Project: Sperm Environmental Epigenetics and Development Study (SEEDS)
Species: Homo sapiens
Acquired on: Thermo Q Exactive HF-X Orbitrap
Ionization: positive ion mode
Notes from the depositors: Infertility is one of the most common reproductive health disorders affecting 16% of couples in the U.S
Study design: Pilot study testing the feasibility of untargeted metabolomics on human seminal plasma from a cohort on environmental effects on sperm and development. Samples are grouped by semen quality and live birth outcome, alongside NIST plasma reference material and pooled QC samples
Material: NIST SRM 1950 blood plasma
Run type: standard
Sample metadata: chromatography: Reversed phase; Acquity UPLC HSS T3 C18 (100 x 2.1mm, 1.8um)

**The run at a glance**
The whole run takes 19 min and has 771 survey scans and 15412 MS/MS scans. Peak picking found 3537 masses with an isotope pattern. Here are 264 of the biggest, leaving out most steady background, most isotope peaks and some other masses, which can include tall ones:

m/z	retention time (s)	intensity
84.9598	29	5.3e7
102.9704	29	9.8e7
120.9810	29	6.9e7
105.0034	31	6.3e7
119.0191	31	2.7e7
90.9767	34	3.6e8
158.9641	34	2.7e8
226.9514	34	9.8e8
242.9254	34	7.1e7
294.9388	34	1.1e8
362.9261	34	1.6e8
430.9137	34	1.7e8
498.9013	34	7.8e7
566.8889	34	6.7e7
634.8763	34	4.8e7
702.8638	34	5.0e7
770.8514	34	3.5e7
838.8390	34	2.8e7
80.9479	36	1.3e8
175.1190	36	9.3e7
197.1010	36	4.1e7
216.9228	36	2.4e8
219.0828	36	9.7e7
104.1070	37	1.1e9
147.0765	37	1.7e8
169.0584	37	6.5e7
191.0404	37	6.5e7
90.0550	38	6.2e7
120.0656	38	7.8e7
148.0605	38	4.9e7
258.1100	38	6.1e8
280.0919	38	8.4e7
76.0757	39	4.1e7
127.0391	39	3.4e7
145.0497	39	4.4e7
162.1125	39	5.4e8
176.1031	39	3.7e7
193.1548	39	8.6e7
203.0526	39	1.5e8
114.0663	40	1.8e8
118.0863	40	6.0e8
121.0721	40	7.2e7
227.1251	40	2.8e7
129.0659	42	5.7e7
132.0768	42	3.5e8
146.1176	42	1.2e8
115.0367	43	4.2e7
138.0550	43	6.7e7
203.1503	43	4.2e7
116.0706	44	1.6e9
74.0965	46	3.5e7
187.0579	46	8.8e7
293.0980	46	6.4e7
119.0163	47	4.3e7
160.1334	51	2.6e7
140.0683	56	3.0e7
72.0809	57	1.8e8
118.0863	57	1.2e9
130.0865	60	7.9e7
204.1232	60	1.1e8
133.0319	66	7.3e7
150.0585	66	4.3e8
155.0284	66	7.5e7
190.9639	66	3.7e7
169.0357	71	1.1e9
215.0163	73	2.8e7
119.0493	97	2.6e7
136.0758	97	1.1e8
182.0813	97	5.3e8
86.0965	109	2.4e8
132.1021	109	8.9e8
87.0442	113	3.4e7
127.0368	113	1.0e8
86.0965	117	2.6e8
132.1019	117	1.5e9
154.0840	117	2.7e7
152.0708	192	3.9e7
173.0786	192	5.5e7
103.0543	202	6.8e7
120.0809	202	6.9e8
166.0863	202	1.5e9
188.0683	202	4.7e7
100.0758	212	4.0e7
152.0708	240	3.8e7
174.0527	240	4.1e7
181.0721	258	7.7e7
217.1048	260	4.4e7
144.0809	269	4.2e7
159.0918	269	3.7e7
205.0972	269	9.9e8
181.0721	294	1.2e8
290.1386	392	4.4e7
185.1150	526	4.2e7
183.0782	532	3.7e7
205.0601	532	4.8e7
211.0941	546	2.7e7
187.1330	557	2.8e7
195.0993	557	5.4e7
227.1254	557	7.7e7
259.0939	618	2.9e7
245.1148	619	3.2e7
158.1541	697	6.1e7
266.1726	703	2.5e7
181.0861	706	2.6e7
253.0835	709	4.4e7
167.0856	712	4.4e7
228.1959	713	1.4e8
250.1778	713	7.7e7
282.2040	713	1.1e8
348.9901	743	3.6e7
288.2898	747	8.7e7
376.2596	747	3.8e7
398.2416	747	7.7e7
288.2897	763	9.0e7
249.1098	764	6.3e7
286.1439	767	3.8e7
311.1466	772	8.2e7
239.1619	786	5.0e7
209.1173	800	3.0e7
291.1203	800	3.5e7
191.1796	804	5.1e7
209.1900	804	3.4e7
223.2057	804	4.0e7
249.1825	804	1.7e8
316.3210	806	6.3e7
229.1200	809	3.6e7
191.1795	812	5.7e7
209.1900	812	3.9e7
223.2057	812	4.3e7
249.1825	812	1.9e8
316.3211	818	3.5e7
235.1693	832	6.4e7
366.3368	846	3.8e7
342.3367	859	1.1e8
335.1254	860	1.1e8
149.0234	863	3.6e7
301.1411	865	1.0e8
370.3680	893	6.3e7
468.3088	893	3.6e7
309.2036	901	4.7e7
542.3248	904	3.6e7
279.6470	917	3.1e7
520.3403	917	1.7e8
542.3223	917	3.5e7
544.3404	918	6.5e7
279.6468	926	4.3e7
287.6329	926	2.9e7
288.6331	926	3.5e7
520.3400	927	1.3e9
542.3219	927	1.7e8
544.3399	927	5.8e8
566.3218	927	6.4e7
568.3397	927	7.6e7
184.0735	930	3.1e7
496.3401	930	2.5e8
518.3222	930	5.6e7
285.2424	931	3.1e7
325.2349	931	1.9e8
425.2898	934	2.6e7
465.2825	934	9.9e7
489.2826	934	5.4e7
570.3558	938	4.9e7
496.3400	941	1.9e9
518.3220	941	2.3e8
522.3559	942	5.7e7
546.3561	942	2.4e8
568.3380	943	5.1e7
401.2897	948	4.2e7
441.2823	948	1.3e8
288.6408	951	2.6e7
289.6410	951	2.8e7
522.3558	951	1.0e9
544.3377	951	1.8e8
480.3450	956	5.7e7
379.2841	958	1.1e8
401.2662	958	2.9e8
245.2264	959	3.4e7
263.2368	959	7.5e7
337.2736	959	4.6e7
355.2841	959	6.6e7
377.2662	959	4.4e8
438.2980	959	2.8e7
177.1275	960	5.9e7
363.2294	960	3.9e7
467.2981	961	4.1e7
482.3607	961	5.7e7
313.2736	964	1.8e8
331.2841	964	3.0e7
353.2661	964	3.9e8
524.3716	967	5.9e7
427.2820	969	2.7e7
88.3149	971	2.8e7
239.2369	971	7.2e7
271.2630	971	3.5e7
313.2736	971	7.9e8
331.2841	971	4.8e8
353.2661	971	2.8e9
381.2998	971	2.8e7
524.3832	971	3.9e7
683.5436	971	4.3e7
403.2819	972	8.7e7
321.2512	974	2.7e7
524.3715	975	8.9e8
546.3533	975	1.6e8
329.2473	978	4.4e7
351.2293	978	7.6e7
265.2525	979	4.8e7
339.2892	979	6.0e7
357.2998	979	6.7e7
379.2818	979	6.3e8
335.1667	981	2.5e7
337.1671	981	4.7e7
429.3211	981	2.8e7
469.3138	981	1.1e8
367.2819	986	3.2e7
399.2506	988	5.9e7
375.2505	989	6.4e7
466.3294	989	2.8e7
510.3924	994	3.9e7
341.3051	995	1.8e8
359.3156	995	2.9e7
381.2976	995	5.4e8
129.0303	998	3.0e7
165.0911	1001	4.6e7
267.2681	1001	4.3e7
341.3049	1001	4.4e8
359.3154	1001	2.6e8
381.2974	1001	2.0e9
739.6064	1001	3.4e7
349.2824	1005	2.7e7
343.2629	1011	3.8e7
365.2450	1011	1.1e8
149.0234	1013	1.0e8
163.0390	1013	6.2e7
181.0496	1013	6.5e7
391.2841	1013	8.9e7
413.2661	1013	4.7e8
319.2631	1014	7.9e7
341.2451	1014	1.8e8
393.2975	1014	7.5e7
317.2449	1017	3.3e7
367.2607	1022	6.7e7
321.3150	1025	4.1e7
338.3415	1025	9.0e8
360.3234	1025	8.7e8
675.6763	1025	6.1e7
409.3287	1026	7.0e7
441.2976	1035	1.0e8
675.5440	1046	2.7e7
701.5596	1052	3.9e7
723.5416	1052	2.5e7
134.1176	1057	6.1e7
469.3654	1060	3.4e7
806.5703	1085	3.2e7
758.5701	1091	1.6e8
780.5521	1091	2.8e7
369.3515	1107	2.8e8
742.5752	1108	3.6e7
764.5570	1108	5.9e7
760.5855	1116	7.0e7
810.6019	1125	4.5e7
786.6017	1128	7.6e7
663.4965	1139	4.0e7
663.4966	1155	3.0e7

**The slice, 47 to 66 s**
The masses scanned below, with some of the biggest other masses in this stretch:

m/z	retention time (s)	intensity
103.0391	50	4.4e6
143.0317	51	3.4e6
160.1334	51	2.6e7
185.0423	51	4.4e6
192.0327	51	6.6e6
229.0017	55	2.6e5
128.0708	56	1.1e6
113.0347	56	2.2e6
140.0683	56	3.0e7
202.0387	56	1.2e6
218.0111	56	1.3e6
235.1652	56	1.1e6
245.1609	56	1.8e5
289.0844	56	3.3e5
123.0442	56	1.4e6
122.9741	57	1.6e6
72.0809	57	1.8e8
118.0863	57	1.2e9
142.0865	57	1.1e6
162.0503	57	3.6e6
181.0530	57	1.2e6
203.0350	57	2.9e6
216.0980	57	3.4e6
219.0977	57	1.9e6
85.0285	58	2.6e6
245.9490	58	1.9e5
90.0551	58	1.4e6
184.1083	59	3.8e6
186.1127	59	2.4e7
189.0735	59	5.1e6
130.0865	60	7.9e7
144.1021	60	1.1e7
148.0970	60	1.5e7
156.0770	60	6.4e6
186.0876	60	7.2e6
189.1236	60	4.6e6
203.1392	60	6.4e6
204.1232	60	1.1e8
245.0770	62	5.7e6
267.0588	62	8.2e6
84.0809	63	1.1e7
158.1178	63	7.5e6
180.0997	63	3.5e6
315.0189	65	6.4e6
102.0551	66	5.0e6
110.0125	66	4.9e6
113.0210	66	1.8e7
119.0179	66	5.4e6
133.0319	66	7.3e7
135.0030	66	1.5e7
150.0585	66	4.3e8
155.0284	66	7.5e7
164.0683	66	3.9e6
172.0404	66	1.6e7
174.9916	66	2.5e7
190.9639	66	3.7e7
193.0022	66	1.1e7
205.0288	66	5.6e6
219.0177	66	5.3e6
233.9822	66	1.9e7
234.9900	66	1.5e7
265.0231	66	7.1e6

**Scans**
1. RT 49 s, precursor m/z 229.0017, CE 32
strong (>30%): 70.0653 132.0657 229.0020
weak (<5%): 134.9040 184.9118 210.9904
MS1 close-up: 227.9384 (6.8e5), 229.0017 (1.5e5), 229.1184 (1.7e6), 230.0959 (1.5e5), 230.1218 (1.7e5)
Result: Reads as inorganic or metal-containing ion. A better scan would help confirm this. The spectrum may be mixed.

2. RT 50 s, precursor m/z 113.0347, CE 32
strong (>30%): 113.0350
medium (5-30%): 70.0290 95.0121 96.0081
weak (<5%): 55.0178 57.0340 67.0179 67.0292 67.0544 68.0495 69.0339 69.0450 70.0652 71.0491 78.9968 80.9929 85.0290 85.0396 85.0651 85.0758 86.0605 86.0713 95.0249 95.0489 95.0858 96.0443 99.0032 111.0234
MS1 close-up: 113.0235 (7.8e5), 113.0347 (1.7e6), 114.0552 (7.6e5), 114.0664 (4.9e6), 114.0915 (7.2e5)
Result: Tentatively Uracil, O=c1cc[nH]c(=O)[nH]1 (C4H4N2O2, [M+H]+). The spectrum may be mixed.
Candidates for C4H4N2O2 [M+H]+, with the chance of each: 0.67 Uracil, O=c1cc[nH]c(=O)[nH]1 | 0.33 none of these
Assigned peaks: 55.0178: C3H3O+ (CH2N2O lost) | 57.0340: C3H5O+ (CN2O lost) | 67.0292: C3H3N2+ (CH2O2 lost) | 69.0450: C3H5N2+ (CO2 lost) | 70.0290: C3H4NO+ (HNCO lost) | 95.0249: C4H3N2O+ (H2O lost) | 96.0081: C4H2NO2+ (NH3 lost) | 113.0350: C4H5N2O2+ (precursor)

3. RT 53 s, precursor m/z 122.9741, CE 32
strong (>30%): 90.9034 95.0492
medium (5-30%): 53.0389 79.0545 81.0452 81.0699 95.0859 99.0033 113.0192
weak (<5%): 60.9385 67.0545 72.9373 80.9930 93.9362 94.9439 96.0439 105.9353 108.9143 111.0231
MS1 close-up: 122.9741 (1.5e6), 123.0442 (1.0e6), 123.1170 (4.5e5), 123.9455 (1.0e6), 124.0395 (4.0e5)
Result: Unassigned. The spectrum may be mixed.

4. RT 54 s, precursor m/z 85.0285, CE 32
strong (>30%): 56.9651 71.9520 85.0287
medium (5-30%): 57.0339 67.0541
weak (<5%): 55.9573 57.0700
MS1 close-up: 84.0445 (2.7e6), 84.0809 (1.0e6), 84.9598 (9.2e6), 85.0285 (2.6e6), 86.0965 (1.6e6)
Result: Composition C4H5O2+; not identified further. A better scan would help confirm this. The spectrum may be mixed.

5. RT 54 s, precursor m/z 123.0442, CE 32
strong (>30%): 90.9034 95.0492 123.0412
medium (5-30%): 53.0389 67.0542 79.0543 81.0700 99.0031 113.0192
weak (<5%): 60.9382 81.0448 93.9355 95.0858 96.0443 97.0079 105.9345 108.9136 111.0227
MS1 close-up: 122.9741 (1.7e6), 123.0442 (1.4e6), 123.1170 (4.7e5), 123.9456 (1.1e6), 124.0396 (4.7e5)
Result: Likely formula C7H6O2 ([M+H]+, ion C7H7O2+).
Candidates for C7H6O2 [M+H]+, with the chance of each: 0.12 4-hydroxybenzaldehyde, O=Cc1ccc(O)cc1 | 0.08 3-Hydroxybenzaldehyde, O=Cc1cccc(O)c1 | 0.04 2-Hydroxybenzaldehyde, O=Cc1ccccc1O | 0.76 none of these
Assigned peaks: 53.0389: C4H5+ (C3H2O2 lost) | 67.0542: C5H7+ (C2O2 lost) | 79.0543: C6H7+ (CO2 lost) | 95.0492: C6H7O+ (CO lost)

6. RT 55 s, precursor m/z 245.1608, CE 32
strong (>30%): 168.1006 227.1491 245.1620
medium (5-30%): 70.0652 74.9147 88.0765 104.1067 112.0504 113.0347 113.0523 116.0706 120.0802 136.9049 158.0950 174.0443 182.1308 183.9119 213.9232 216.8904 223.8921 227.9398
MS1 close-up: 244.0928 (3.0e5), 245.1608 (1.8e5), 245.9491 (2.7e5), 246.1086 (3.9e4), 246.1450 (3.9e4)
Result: Low-mass fragments fit 116.0706 C5H10NO2+, 113.0347 C4H5N2O2+, 112.0504 C4H6N3O+, 104.1067 C5H14NO+, 70.0652 C4H8N+. Possible markers: 104.1067 (choline), 70.0652 (proline immonium).

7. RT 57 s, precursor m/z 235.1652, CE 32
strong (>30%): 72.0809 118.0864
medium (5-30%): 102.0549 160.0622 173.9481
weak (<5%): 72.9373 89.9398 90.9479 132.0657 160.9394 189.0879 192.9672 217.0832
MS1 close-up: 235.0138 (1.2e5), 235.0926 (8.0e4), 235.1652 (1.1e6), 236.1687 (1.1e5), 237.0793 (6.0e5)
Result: Composition C10H23N2O4+; not identified further. Likely class: Carboxylic acids and derivatives.
Assigned peaks: 72.0809: C4H10N+ | 102.0549: C4H8NO2+ | 118.0864: C5H12NO2+

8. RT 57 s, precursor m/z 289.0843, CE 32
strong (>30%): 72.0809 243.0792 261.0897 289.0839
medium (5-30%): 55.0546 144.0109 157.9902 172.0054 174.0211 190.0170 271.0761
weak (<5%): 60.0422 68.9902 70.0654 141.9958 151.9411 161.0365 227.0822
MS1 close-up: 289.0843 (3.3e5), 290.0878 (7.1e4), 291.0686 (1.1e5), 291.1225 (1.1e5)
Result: Likely iron adduct ion: FeC10H21N2O4+.

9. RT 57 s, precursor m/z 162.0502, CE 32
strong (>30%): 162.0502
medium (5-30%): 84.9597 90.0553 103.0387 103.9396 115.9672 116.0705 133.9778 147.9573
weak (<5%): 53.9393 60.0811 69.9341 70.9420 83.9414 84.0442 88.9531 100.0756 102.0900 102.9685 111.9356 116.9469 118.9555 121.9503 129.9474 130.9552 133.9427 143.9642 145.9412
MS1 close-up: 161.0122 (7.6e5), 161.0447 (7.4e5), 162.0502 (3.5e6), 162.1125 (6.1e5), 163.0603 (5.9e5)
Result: Low-mass fragments fit 103.0387 C4H7O3+, 90.0553 C3H8NO2+, 84.0442 C4H6NO+.

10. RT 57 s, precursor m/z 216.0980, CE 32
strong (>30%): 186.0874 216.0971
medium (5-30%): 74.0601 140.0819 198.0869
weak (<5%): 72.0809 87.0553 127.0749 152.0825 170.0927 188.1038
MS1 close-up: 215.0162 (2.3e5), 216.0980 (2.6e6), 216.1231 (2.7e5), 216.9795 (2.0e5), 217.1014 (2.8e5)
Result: Composition C8H14N3O4+; not identified further. Likely class: Carboxylic acids and derivatives.
Assigned peaks: 74.0601: C3H8NO+ | 140.0819: C6H10N3O+ (C2H4O3 lost) | 186.0874: C7H12N3O3+ (CH2O lost) | 188.1038: C7H14N3O3+ (CO lost) | 198.0869: C8H12N3O3+ (H2O lost) | 216.0971: C8H14N3O4+ (precursor)

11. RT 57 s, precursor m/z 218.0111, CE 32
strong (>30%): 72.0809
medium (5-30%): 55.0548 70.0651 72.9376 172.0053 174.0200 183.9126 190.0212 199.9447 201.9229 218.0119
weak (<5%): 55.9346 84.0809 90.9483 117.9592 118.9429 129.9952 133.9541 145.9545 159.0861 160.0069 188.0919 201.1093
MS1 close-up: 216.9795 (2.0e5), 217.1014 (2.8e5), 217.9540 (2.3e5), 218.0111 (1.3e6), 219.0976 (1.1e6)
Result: Low-mass fragments fit 55.0548 C4H7+.

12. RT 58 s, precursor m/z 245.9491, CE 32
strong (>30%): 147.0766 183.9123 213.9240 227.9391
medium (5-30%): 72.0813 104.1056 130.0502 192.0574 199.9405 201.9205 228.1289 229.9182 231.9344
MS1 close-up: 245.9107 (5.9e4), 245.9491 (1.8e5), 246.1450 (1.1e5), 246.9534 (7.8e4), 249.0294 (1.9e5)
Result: Reads as inorganic or metal-containing ion.

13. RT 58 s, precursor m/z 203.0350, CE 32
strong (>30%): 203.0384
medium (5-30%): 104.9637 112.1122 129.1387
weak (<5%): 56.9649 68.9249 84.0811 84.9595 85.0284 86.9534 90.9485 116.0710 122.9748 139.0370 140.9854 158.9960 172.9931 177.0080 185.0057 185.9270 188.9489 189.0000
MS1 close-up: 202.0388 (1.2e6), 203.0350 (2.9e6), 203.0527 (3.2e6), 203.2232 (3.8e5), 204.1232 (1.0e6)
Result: No confident match or formula. The spectrum may be mixed.

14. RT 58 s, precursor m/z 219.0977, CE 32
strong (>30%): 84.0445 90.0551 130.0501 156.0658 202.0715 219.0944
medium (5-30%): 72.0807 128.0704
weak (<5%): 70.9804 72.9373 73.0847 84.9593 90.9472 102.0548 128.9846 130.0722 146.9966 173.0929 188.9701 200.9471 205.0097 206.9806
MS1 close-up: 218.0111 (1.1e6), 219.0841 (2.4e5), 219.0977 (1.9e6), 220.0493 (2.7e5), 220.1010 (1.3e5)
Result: [M+H]+ of C8H14N2O5, probably gamma-glutamyl-beta-alanine, NC(CCC(=O)NCCC(=O)O)C(=O)O.
Candidates for C8H14N2O5 [M+H]+, with the chance of each: 0.76 gamma-glutamyl-beta-alanine, NC(CCC(=O)NCCC(=O)O)C(=O)O | 0.04 CC(NC(=O)CCC(N)C(=O)O)C(=O)O | 0.20 none of these
Assigned peaks: 72.0807: C4H10N+ | 84.0445: C4H6NO+ | 90.0551: C3H8NO2+ | 128.0704: C6H10NO2+ (C2H5NO3 lost) | 130.0501: C5H8NO3+ (C3H7NO2 lost) | 156.0658: C7H10NO3+ (CH5NO2 lost) | 202.0715: C8H12NO5+ (NH3 lost)

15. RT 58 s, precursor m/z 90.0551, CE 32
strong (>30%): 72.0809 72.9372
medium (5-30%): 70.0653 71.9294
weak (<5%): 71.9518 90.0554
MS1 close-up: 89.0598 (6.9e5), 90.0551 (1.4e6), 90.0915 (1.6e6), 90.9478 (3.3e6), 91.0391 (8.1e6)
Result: Best ion formula, uncertain: C3H8NO2+. Possibly formed in the source. Much of the strong signal is not assigned to this ion. The spectrum may be mixed.

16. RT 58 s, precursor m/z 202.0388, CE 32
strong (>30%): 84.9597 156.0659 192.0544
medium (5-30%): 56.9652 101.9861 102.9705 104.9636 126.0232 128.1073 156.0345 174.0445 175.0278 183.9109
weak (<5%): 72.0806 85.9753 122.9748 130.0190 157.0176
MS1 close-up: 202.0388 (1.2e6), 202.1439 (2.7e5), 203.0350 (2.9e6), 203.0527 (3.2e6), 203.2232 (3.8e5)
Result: Likely calcium adduct ion: CaC6H12NO4+.

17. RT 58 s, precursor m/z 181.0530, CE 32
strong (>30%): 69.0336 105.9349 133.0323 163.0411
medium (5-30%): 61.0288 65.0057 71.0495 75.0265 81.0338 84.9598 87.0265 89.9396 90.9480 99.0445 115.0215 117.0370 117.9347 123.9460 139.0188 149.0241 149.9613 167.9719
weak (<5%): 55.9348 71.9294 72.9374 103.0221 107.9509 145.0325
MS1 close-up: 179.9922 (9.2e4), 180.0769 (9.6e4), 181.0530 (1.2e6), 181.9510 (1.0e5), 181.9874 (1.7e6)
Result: Best ion formula, uncertain: C6H13O4S+. This spectrum alone may not be enough to confirm it.
Assigned peaks: 61.0288: C2H5O2+ | 65.0057: CH5OS+ | 69.0336: C4H5O+ | 71.0495: C4H7O+ | 75.0265: C3H7S+ | 81.0338: C5H5O+ | 87.0265: C4H7S+ (C2H6O4 lost) | 99.0445: C5H7O2+ | 115.0215: C5H7OS+ | 117.0370: C5H9OS+ (CH2O2 + H2O lost) | 133.0323: C5H9O2S+ (CH4O2 lost) | 145.0325: C6H9O2S+ (2 H2O lost)

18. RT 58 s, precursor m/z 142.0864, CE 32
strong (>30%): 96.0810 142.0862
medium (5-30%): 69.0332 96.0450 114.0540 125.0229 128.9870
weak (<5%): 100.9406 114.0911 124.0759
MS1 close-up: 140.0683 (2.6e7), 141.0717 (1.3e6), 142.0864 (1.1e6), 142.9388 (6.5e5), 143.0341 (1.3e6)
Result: Composition C7H12NO2+; not identified further.
Candidates for C7H11NO2 [M+H]+, with the chance of each: 0.14 6-methyl-2,3,4,5-tetrahydropyridine-2-carboxylic acid, CC1=NC(C(=O)O)CCC1 | 0.04 2-azabicyclo[2.2.1]heptane-3-carboxylic acid, O=C(O)C1NC2CCC1C2 | 0.82 none of these
Assigned peaks: 69.0332: C4H5O+ (C3H7NO lost) | 96.0450: C5H6NO+ (C2H6O lost) | 96.0810: C6H10N+ (CH2O2 lost) | 114.0911: C6H12NO+ (CO lost) | 124.0759: C7H10NO+ (H2O lost) | 142.0862: C7H12NO2+ (precursor)

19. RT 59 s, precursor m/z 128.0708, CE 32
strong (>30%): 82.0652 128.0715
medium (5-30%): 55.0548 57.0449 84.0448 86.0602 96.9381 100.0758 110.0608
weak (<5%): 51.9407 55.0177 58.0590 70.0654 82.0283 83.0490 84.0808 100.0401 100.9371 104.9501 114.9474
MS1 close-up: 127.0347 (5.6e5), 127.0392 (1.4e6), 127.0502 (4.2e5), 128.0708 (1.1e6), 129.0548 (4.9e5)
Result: Composition C6H10NO2+; not identified further.
Assigned peaks: 55.0548: C4H7+ (C2H3NO2 lost) | 82.0283: C4H4NO+ (C2H6O lost) | 82.0652: C5H8N+ (CH2O2 lost) | 84.0448: C4H6NO+ (C2H4O lost) | 86.0602: C4H8NO+ (C2H2O lost) | 100.0401: C4H6NO2+ (C2H4 lost) | 100.0758: C5H10NO+ (CO lost) | 110.0608: C6H8NO+ (H2O lost) | 128.0715: C6H10NO2+ (precursor)

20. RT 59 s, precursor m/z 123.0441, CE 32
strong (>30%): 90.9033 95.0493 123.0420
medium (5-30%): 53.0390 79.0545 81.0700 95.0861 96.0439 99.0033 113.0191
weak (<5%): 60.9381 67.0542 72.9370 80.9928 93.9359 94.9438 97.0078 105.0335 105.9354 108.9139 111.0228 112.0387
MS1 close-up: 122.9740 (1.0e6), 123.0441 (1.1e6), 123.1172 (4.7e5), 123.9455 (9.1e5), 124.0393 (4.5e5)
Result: Losses from the precursor: CO to 95.0493. Low-mass fragments fit 95.0493 C6H7O+, 79.0545 C6H7+, 53.0390 C4H5+. The spectrum may be mixed.

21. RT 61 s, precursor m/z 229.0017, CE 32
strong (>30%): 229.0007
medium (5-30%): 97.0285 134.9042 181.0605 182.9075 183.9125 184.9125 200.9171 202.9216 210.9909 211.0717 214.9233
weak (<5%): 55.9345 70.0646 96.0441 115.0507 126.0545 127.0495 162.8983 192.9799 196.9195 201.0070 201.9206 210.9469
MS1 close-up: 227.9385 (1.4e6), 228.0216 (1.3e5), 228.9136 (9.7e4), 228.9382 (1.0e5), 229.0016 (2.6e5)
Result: Reads as inorganic or metal-containing ion. A better scan would help confirm this. The spectrum may be mixed.

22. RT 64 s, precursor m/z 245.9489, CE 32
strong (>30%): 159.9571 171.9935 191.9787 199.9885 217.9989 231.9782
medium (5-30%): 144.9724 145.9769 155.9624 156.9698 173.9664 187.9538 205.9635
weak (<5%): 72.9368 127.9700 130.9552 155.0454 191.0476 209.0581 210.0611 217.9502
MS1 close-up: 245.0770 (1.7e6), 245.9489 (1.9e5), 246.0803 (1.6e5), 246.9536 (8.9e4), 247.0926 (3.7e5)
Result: Reads as inorganic or metal-containing ion. A better scan would help confirm this. The spectrum may be mixed.

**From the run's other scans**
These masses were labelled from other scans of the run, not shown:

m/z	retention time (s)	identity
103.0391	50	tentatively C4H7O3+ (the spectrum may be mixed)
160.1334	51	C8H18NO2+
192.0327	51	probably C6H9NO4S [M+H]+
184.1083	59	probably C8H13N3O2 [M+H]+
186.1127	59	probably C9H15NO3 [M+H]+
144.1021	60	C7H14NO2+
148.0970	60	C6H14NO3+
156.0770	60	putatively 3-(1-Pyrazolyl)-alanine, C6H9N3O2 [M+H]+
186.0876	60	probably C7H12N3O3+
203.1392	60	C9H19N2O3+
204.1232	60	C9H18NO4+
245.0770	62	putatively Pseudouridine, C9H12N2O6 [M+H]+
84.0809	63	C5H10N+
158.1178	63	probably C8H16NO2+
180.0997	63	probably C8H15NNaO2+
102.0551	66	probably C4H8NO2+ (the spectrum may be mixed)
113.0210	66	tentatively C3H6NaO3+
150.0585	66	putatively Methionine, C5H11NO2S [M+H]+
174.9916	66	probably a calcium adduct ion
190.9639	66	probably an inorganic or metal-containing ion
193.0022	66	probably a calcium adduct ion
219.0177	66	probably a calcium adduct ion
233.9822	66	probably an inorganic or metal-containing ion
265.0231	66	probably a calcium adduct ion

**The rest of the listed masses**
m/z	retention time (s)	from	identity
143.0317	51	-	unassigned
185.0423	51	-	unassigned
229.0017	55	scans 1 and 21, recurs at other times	probably an inorganic or metal-containing ion (perhaps background, or a peak's tail)
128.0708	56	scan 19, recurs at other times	C6H10NO2+ (perhaps background, or a peak's tail)
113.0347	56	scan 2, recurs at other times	tentatively Uracil, C4H4N2O2 [M+H]+ (the spectrum may be mixed) (perhaps background, or a peak's tail)
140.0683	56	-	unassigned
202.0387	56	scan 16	probably a calcium adduct ion
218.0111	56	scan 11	unassigned
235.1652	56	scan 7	C10H23N2O4+
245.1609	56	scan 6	unassigned
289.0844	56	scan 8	probably an iron adduct ion
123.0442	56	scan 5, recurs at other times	probably C7H6O2 [M+H]+ (perhaps background, or a peak's tail)
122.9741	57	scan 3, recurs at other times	unassigned (perhaps background, or a peak's tail)
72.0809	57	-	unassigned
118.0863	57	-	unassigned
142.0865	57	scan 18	C7H12NO2+
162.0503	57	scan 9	unassigned
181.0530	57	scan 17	tentatively C6H13O4S+
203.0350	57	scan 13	unassigned
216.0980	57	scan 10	C8H14N3O4+
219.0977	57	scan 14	likely gamma-glutamyl-beta-alanine, C8H14N2O5 [M+H]+
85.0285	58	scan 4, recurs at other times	probably C4H5O2+ (the spectrum may be mixed) (perhaps background, or a peak's tail)
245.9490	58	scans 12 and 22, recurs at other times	probably an inorganic or metal-containing ion (perhaps background, or a peak's tail)
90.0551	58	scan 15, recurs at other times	tentatively C3H8NO2+ (the spectrum may be mixed) (perhaps background, or a peak's tail)
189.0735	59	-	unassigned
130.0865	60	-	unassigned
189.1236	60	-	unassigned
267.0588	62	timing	probably [M+Na]+ of the molecule that gives 245.0770 (putatively Pseudouridine)
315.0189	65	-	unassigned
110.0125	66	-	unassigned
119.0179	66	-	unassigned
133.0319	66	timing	probably [M+H-NH3]+ of the molecule that gives 150.0585 (putatively Methionine)
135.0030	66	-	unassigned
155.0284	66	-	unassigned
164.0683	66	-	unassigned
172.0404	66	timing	probably [M+Na]+ of the molecule that gives 150.0585 (putatively Methionine)
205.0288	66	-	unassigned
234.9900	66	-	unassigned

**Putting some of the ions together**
- At 62 s, 2 masses probably come from one molecule, putatively Pseudouridine (C9H12N2O6): 245.0770 [M+H]+ and 267.0588 [M+Na]+.
- At 66 s, 3 masses probably come from one molecule, putatively Methionine (C5H11NO2S): 150.0585 [M+H]+, 172.0404 [M+Na]+ and 133.0319 [M+H-NH3]+.